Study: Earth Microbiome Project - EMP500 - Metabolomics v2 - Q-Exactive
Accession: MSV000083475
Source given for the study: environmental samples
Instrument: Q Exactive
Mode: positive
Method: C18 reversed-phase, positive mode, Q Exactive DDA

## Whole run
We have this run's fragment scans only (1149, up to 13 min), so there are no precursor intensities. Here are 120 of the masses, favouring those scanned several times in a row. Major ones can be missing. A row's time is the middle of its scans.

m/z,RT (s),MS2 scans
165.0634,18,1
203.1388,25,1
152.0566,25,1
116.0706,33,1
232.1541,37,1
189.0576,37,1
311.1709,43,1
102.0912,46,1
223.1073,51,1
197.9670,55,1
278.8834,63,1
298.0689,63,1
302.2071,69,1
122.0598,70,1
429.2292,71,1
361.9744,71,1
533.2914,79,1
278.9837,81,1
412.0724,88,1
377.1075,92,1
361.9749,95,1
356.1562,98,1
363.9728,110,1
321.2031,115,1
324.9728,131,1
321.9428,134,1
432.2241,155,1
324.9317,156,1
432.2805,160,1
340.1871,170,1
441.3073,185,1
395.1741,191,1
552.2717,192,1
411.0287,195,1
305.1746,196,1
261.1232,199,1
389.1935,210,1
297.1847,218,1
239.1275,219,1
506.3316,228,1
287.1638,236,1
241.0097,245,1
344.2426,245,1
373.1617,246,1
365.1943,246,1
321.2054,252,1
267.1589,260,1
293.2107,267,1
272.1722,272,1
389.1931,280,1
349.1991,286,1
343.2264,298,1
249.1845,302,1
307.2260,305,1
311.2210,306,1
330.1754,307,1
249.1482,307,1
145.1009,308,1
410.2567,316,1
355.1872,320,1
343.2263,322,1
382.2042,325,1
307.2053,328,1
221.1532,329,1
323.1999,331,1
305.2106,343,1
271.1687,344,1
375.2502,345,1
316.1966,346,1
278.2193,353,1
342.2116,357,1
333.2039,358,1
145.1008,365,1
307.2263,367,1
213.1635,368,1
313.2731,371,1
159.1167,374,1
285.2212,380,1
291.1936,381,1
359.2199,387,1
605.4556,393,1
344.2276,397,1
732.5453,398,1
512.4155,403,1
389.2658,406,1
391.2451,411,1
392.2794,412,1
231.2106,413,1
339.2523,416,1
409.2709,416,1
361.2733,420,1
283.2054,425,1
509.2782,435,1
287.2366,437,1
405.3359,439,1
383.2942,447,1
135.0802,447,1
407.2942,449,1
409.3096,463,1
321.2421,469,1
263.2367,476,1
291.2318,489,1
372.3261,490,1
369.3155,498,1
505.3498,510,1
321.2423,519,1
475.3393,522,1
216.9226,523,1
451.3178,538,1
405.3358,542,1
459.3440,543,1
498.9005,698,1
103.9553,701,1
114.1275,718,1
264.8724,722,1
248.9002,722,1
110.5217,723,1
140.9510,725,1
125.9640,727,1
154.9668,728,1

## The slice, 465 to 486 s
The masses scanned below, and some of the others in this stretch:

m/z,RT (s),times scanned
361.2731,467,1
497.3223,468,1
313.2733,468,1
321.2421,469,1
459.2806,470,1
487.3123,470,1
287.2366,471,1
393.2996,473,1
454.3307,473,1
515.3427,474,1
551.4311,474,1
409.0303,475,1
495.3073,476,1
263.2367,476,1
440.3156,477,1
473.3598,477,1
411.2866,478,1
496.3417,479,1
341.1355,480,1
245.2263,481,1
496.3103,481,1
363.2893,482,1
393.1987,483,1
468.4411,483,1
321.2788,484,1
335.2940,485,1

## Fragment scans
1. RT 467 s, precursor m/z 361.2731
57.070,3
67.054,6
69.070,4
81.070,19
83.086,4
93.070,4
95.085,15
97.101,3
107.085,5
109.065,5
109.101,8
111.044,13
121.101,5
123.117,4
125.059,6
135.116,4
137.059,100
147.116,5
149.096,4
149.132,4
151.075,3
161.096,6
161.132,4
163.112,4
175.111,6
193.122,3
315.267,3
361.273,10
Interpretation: Composition C23H37O3+; not identified further. Confidence 0.99.
Annotated peaks:
- 361.273: precursor
- 175.111: C12H15O+ (loss of C11H22O2)
- 161.096: C11H13O+
- 149.132: C11H17+
- 147.116: C11H15+
- 137.059: C8H9O2+
- 135.116: C10H15+
- 125.059: C7H9O2+
- 121.101: C9H13+
- 111.044: C6H7O2+
- 109.101: C8H13+
- 109.065: C7H9O+
- 107.085: C8H11+
- 95.085: C7H11+
- 83.086: C6H11+
- 81.070: C6H9+
- 69.070: C5H9+
- 67.054: C5H7+

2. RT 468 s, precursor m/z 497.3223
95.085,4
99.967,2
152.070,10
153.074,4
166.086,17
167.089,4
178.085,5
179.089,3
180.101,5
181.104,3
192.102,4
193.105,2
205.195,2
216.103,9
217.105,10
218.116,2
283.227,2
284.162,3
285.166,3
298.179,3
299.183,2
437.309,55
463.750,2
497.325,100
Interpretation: Tentative composition C29H46NaO5+. This scan alone may not settle the call.

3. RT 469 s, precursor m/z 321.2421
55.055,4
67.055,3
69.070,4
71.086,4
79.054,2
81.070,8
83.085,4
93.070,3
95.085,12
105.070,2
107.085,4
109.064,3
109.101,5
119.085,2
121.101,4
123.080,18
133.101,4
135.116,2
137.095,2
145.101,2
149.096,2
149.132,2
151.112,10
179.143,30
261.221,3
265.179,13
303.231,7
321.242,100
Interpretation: A weak lead: FA 20:4;O, C20H32O3, [M+H]+. Confidence 0.52.
Annotated peaks:
- 321.242: precursor
- 303.231: C20H31O2+ (loss of H2O)
- 265.179: C16H25O3+ (loss of C4H8)
- 261.221: C18H29O+ (loss of C2H4O2)
- 179.143: C12H19O+ (loss of C8H14O2)
- 151.112: C10H15O+ (loss of C10H18O2)
- 149.132: C11H17+ (loss of C9H16O3)
- 149.096: C10H13O+ (loss of C10H20O2)
- 145.101: C11H13+ (loss of C9H20O3)
- 137.095: C9H13O+ (loss of C11H20O2)
- 135.116: C10H15+ (loss of C10H18O3)
- 133.101: C10H13+ (loss of C10H20O3)
- 123.080: C8H11O+ (loss of C12H22O2)
- 121.101: C9H13+
- 119.085: C9H11+
- 109.101: C8H13+
- 109.064: C7H9O+
- 107.085: C8H11+
- 105.070: C8H9+
- 95.085: C7H11+
- 93.070: C7H9+
- 83.085: C6H11+
- 81.070: C6H9+
- 79.054: C6H7+
- 71.086: C5H11+
- 69.070: C5H9+
- 67.055: C5H7+
- 55.055: C4H7+

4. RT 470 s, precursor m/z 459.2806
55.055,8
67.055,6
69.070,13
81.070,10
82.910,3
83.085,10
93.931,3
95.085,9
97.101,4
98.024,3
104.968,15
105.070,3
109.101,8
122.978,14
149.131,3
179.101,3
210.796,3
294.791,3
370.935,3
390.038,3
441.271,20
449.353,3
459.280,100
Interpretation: Precursor loses H2O to 441.271. Fragments with one fitting formula: 109.101 C8H13+, 105.070 C8H9+, 98.024 C4H4NO2+, 97.101 C7H13+, 95.085 C7H11+, 83.085 C6H11+, 81.070 C6H9+, 69.070 C5H9+, 67.055 C5H7+, 55.055 C4H7+.

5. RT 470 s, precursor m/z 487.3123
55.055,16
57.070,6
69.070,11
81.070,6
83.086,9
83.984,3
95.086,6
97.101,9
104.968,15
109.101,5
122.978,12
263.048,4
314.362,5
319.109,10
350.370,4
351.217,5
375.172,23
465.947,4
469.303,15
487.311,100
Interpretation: Fragments with one fitting formula: 109.101 C8H13+, 97.101 C7H13+, 95.086 C7H11+, 83.086 C6H11+, 81.070 C6H9+, 69.070 C5H9+, 57.070 C4H9+, 55.055 C4H7+.

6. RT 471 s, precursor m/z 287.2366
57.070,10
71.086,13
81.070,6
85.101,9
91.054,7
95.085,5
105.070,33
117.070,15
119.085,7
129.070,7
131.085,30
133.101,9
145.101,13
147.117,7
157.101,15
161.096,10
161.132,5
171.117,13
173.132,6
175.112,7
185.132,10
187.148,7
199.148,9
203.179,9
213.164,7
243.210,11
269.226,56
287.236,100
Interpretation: C20H31O+; most likely C20H32O2 as [M+H-H2O]+. No structure assigned. Confidence 0.86.
Annotated peaks:
- 287.236: precursor
- 269.226: C20H29+ (loss of H2O)
- 243.210: C18H27+ (loss of C2H4O)
- 213.164: C16H21+ (loss of C4H10O)
- 203.179: C15H23+ (loss of C5H8O)
- 199.148: C15H19+ (loss of C5H12O)
- 187.148: C14H19+ (loss of C6H12O)
- 185.132: C14H17+ (loss of C6H14O)
- 175.112: C12H15O+ (loss of C8H16)
- 173.132: C13H17+ (loss of C7H14O)
- 171.117: C13H15+ (loss of C7H16O)
- 161.132: C12H17+ (loss of C8H14O)
- 161.096: C11H13O+ (loss of C9H18)
- 157.101: C12H13+ (loss of C8H18O)
- 147.117: C11H15+ (loss of C9H16O)
- 145.101: C11H13+ (loss of C9H18O)
- 133.101: C10H13+ (loss of C10H18O)
- 131.085: C10H11+ (loss of C10H20O)
- 129.070: C10H9+ (loss of C10H22O)
- 119.085: C9H11+ (loss of C11H20O)
- 117.070: C9H9+ (loss of C11H22O)
- 105.070: C8H9+ (loss of C12H22O)
- 95.085: C7H11+ (loss of C13H20O)
- 91.054: C7H7+ (loss of C13H24O)
- 85.101: C6H13+
- 81.070: C6H9+
- 71.086: C5H11+
- 57.070: C4H9+

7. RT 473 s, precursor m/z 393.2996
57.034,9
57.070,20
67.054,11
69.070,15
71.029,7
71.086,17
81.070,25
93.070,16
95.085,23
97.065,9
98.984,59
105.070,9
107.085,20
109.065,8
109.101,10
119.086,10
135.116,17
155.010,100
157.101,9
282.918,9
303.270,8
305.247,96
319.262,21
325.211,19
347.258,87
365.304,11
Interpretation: Tentative composition C24H41O4+. Confidence 0.84.
Annotated peaks:
- 365.304: C23H41O3+ (loss of CO)
- 347.258: C22H35O3+ (loss of C2H6O)
- 319.262: C21H35O2+ (loss of C3H6O2)
- 305.247: C20H33O2+ (loss of C4H8O2)
- 157.101: C12H13+
- 135.116: C10H15+
- 119.086: C9H11+
- 109.101: C8H13+
- 109.065: C7H9O+
- 107.085: C8H11+
- 105.070: C8H9+
- 97.065: C6H9O+
- 95.085: C7H11+
- 93.070: C7H9+
- 81.070: C6H9+
- 71.086: C5H11+
- 69.070: C5H9+
- 67.054: C5H7+
- 57.070: C4H9+
- 57.034: C3H5O+
Structure candidates for C24H44O6 [M+H-2H2O]+, most likely first:
- Sorbitan monooleate, CCCCCCCCC=CCCCCCCCC(=O)OCC(O)C1OCC(O)C1O: 18%
- not listed: 82%

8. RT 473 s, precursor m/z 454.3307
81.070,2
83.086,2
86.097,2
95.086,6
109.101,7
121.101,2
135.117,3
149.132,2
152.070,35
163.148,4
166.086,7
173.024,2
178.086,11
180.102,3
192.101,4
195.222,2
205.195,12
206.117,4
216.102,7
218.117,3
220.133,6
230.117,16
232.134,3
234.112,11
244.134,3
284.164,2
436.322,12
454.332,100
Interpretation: Composition C29H44NO3+; not identified further. Confidence 0.99.
Annotated peaks:
- 454.332: precursor
- 436.322: C29H42NO2+ (loss of H2O)
- 284.164: C18H22NO2+ (loss of C11H22O)
- 244.134: C15H18NO2+
- 234.112: C13H16NO3+
- 230.117: C14H16NO2+
- 220.133: C13H18NO2+
- 218.117: C13H16NO2+
- 216.102: C13H14NO2+
- 206.117: C12H16NO2+
- 205.195: C15H25+
- 192.101: C11H14NO2+
- 180.102: C10H14NO2+
- 178.086: C10H12NO2+
- 166.086: C9H12NO2+
- 163.148: C12H19+
- 152.070: C8H10NO2+
- 149.132: C11H17+
- 135.117: C10H15+
- 121.101: C9H13+
- 109.101: C8H13+
- 95.086: C7H11+
- 86.097: C5H12N+
- 83.086: C6H11+
- 81.070: C6H9+

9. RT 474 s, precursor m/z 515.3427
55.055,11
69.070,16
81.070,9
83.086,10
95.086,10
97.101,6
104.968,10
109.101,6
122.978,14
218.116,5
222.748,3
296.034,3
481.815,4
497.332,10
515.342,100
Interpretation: Precursor loses H2O to 497.332. Fragments with one fitting formula: 109.101 C8H13+, 97.101 C7H13+, 95.086 C7H11+, 83.086 C6H11+, 81.070 C6H9+, 69.070 C5H9+, 55.055 C4H7+.

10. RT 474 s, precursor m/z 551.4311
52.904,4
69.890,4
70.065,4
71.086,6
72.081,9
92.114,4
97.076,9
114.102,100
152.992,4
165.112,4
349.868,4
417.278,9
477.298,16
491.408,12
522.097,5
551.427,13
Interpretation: Ranked ion formulas (unconfirmed): C34H55N4O2+ 0.09. Fragments with one fitting formula: 114.102 C5H12N3+, 97.076 C5H9N2+, 72.081 C4H10N+, 71.086 C5H11+.

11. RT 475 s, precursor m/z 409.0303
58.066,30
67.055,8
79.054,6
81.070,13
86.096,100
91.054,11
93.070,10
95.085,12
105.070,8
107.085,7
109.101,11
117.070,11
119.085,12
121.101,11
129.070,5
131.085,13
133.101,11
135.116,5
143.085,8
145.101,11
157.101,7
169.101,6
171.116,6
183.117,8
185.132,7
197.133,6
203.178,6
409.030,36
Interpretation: Ranked ion formulas (unconfirmed): C20H13N2O4S2+ 0.29. Fragments with one fitting formula: 171.116 C13H15+, 169.101 C13H13+, 157.101 C12H13+, 145.101 C11H13+, 143.085 C11H11+, 135.116 C10H15+, 133.101 C10H13+, 131.085 C10H11+, 129.070 C10H9+, 121.101 C9H13+, 119.085 C9H11+, 117.070 C9H9+, 109.101 C8H13+, 107.085 C8H11+, 105.070 C8H9+, 95.085 C7H11+, 93.070 C7H9+, 91.054 C7H7+, 86.096 C5H12N+, 81.070 C6H9+, 79.054 C6H7+, 67.055 C5H7+, 58.066 C3H8N+. Commonly read as 86.096 (leucine or isoleucine immonium), though other structures fit.

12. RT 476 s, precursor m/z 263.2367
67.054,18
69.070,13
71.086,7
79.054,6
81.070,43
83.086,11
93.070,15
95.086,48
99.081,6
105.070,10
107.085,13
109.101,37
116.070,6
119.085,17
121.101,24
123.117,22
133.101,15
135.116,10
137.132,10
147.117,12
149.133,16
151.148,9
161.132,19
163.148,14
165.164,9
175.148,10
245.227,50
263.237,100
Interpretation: Composition C18H31O+; not identified further. Confidence 1.00.
Annotated peaks:
- 263.237: precursor
- 245.227: C18H29+ (loss of H2O)
- 175.148: C13H19+ (loss of C5H12O)
- 165.164: C12H21+ (loss of C6H10O)
- 163.148: C12H19+ (loss of C6H12O)
- 161.132: C12H17+ (loss of C6H14O)
- 151.148: C11H19+ (loss of C7H12O)
- 149.133: C11H17+ (loss of C7H14O)
- 147.117: C11H15+ (loss of C7H16O)
- 137.132: C10H17+ (loss of C8H14O)
- 135.116: C10H15+ (loss of C8H16O)
- 133.101: C10H13+ (loss of C8H18O)
- 123.117: C9H15+ (loss of C9H16O)
- 121.101: C9H13+ (loss of C9H18O)
- 119.085: C9H11+ (loss of C9H20O)
- 109.101: C8H13+ (loss of C10H18O)
- 107.085: C8H11+ (loss of C10H20O)
- 105.070: C8H9+ (loss of C10H22O)
- 99.081: C6H11O+ (loss of C12H20)
- 95.086: C7H11+ (loss of C11H20O)
- 93.070: C7H9+ (loss of C11H22O)
- 83.086: C6H11+ (loss of C12H20O)
- 81.070: C6H9+ (loss of C12H22O)
- 79.054: C6H7+ (loss of C12H24O)
- 71.086: C5H11+ (loss of C13H20O)
- 69.070: C5H9+ (loss of C13H22O)
- 67.054: C5H7+ (loss of C13H24O)

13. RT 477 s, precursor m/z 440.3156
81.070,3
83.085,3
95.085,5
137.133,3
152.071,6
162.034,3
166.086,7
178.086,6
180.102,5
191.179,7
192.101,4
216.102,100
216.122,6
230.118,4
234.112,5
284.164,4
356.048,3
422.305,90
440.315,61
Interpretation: Composition C28H42NO3+; not identified further. Confidence 0.99.
Annotated peaks:
- 440.315: precursor
- 422.305: C28H40NO2+ (loss of H2O)
- 284.164: C18H22NO2+ (loss of C10H20O)
- 234.112: C13H16NO3+
- 216.102: C13H14NO2+
- 191.179: C14H23+
- 180.102: C10H14NO2+
- 178.086: C10H12NO2+
- 166.086: C9H12NO2+
- 152.071: C8H10NO2+
- 95.085: C7H11+

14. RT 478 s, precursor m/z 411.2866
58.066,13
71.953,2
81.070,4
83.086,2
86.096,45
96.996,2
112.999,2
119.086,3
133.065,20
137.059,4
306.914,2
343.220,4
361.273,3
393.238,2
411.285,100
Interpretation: Fragments with one fitting formula: 86.096 C5H12N+, 83.086 C6H11+, 81.070 C6H9+, 58.066 C3H8N+. Commonly read as 86.096 (leucine or isoleucine immonium), though other structures fit.

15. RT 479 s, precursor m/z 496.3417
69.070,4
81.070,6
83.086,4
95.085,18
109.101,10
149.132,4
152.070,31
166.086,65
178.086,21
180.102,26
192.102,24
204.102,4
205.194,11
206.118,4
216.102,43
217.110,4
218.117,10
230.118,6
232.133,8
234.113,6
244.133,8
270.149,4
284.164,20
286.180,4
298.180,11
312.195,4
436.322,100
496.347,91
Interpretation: Fragments with one fitting formula: 152.070 C8H10NO2+, 109.101 C8H13+, 95.085 C7H11+, 81.070 C6H9+.

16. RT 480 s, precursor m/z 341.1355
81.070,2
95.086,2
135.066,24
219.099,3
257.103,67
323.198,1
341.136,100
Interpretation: C16H17N6O3+; most likely C16H16N6O3 as [M+H]+. No structure assigned. Confidence 0.74.
Annotated peaks:
- 341.136: precursor
- 257.103: C13H13N4O2+ (loss of C3H4N2O)
- 219.099: C9H11N6O+ (loss of C7H6O2)
- 135.066: C6H7N4+
Structure candidates for C16H16N6O3 [M+H]+, most likely first:
- clathridimine, CN1C(=N)NC(=Nc2nc(Cc3ccc4c(c3)OCO4)cn2C)C1=O: 13%
- Cc1noc(CNc2ncc(Cc3ccc4c(c3)OCO4)c(N)n2)n1 (in silico): 5%
- not listed: 82%

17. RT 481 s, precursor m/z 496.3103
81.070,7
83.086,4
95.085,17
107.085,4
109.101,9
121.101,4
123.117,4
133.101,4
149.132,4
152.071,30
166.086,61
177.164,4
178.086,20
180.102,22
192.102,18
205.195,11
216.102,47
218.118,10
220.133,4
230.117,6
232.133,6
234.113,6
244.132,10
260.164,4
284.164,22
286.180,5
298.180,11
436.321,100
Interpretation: Fragments with one fitting formula: 166.086 C9H12NO2+, 152.071 C8H10NO2+, 109.101 C8H13+, 95.085 C7H11+, 81.070 C6H9+.

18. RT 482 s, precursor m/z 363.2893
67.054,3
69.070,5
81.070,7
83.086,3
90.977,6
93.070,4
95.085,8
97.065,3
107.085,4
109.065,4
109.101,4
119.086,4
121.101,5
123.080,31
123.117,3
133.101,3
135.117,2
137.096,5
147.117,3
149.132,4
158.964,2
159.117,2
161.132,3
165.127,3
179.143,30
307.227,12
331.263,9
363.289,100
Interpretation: [M+H]+ of C23H38O3; a weak lead is methyl 11-(3,4-dimethyl-5-pentylfuran-2-yl)undec-10-enoate, CCCCCc1oc(C=CCCCCCCCCC(=O)OC)c(C)c1C or something close to it. Confidence 0.52.
Annotated peaks:
- 363.289: precursor
- 331.263: C22H35O2+ (loss of CH4O)
- 307.227: C19H31O3+ (loss of C4H8)
- 179.143: C12H19O+ (loss of C11H20O2)
- 165.127: C11H17O+ (loss of C12H22O2)
- 161.132: C12H17+
- 159.117: C12H15+
- 149.132: C11H17+
- 147.117: C11H15+
- 137.096: C9H13O+
- 135.117: C10H15+
- 133.101: C10H13+
- 123.117: C9H15+
- 123.080: C8H11O+
- 121.101: C9H13+
- 119.086: C9H11+
- 109.101: C8H13+
- 109.065: C7H9O+
- 107.085: C8H11+
- 97.065: C6H9O+
- 95.085: C7H11+
- 93.070: C7H9+
- 83.086: C6H11+
- 81.070: C6H9+
- 69.070: C5H9+
- 67.054: C5H7+
Structure candidates for C23H38O3 [M+H]+, most likely first:
- methyl 11-(3,4-dimethyl-5-pentylfuran-2-yl)undec-10-enoate, CCCCCc1oc(C=CCCCCCCCCC(=O)OC)c(C)c1C: 33%
- not listed: 67%

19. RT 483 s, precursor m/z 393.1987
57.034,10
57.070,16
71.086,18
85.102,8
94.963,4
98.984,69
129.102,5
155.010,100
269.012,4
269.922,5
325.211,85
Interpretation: Fragments with one fitting formula: 129.102 C6H13N2O+, 85.102 C6H13+, 71.086 C5H11+, 57.070 C4H9+, 57.034 C3H5O+.

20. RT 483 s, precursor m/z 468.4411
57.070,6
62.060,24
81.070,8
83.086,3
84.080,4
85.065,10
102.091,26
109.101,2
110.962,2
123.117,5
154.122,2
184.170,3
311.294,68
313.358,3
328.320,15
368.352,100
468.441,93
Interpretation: [M+H]+ of C29H57NO3; probably CCCCCCCCCCCCCCCCCC(=O)OCCN1C(C)(C)CC(O)CC1(C)C or a near isomer. Confidence 0.72.
Annotated peaks:
- 468.441: precursor
- 368.352: C23H46NO2+ (loss of C6H12O)
- 328.320: C20H42NO2+ (loss of C9H16O)
- 311.294: C20H39O2+ (loss of C9H19NO)
- 123.117: C9H15+
- 102.091: C5H12NO+
- 85.065: C5H9O+
- 81.070: C6H9+
- 62.060: C2H8NO+
- 57.070: C4H9+

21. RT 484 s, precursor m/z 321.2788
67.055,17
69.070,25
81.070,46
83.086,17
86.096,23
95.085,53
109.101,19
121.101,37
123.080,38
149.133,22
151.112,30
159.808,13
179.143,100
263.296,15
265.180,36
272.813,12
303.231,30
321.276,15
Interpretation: Fragments with one fitting formula: 151.112 C10H15O+, 149.133 C11H17+, 123.080 C8H11O+, 121.101 C9H13+, 109.101 C8H13+, 95.085 C7H11+, 86.096 C5H12N+, 83.086 C6H11+, 81.070 C6H9+, 69.070 C5H9+, 67.055 C5H7+. Commonly read as 86.096 (leucine or isoleucine immonium), though other structures fit.

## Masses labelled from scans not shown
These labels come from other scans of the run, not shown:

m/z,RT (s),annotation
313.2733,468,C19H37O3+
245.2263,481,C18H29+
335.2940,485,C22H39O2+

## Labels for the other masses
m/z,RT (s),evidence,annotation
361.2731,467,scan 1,C23H37O3+
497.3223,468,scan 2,tentatively C29H46NaO5+
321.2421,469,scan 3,"tentatively FA 20:4;O, C20H32O3 [M+H]+"
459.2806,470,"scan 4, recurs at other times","unlabelled (perhaps background, or a peak's tail)"
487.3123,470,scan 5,unlabelled
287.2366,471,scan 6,probably C20H32O2 [M+H-H2O]+
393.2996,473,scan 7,tentatively C24H41O4+
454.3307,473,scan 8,C29H44NO3+
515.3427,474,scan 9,unlabelled
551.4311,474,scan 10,unlabelled
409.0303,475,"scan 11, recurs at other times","unlabelled (perhaps background, or a peak's tail)"
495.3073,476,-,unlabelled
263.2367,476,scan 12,C18H31O+
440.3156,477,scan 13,C28H42NO3+
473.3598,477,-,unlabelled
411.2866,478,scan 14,unlabelled
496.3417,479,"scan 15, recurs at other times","unlabelled (perhaps background, or a peak's tail)"
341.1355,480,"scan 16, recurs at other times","probably C16H16N6O3 [M+H]+ (perhaps background, or a peak's tail)"
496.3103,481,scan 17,unlabelled
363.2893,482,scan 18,"tentatively methyl 11-(3,4-dimethyl-5-pentylfuran-2-yl)undec-10-enoate or an isomer, C23H38O3 [M+H]+"
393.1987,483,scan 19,unlabelled
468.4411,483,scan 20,"likely CCCCCCCCCCCCCCCCCC(=O)OCCN1C(C)(C)CC(O)CC1(C)C or an isomer, C29H57NO3 [M+H]+, usually a lab contaminant"
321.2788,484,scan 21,unlabelled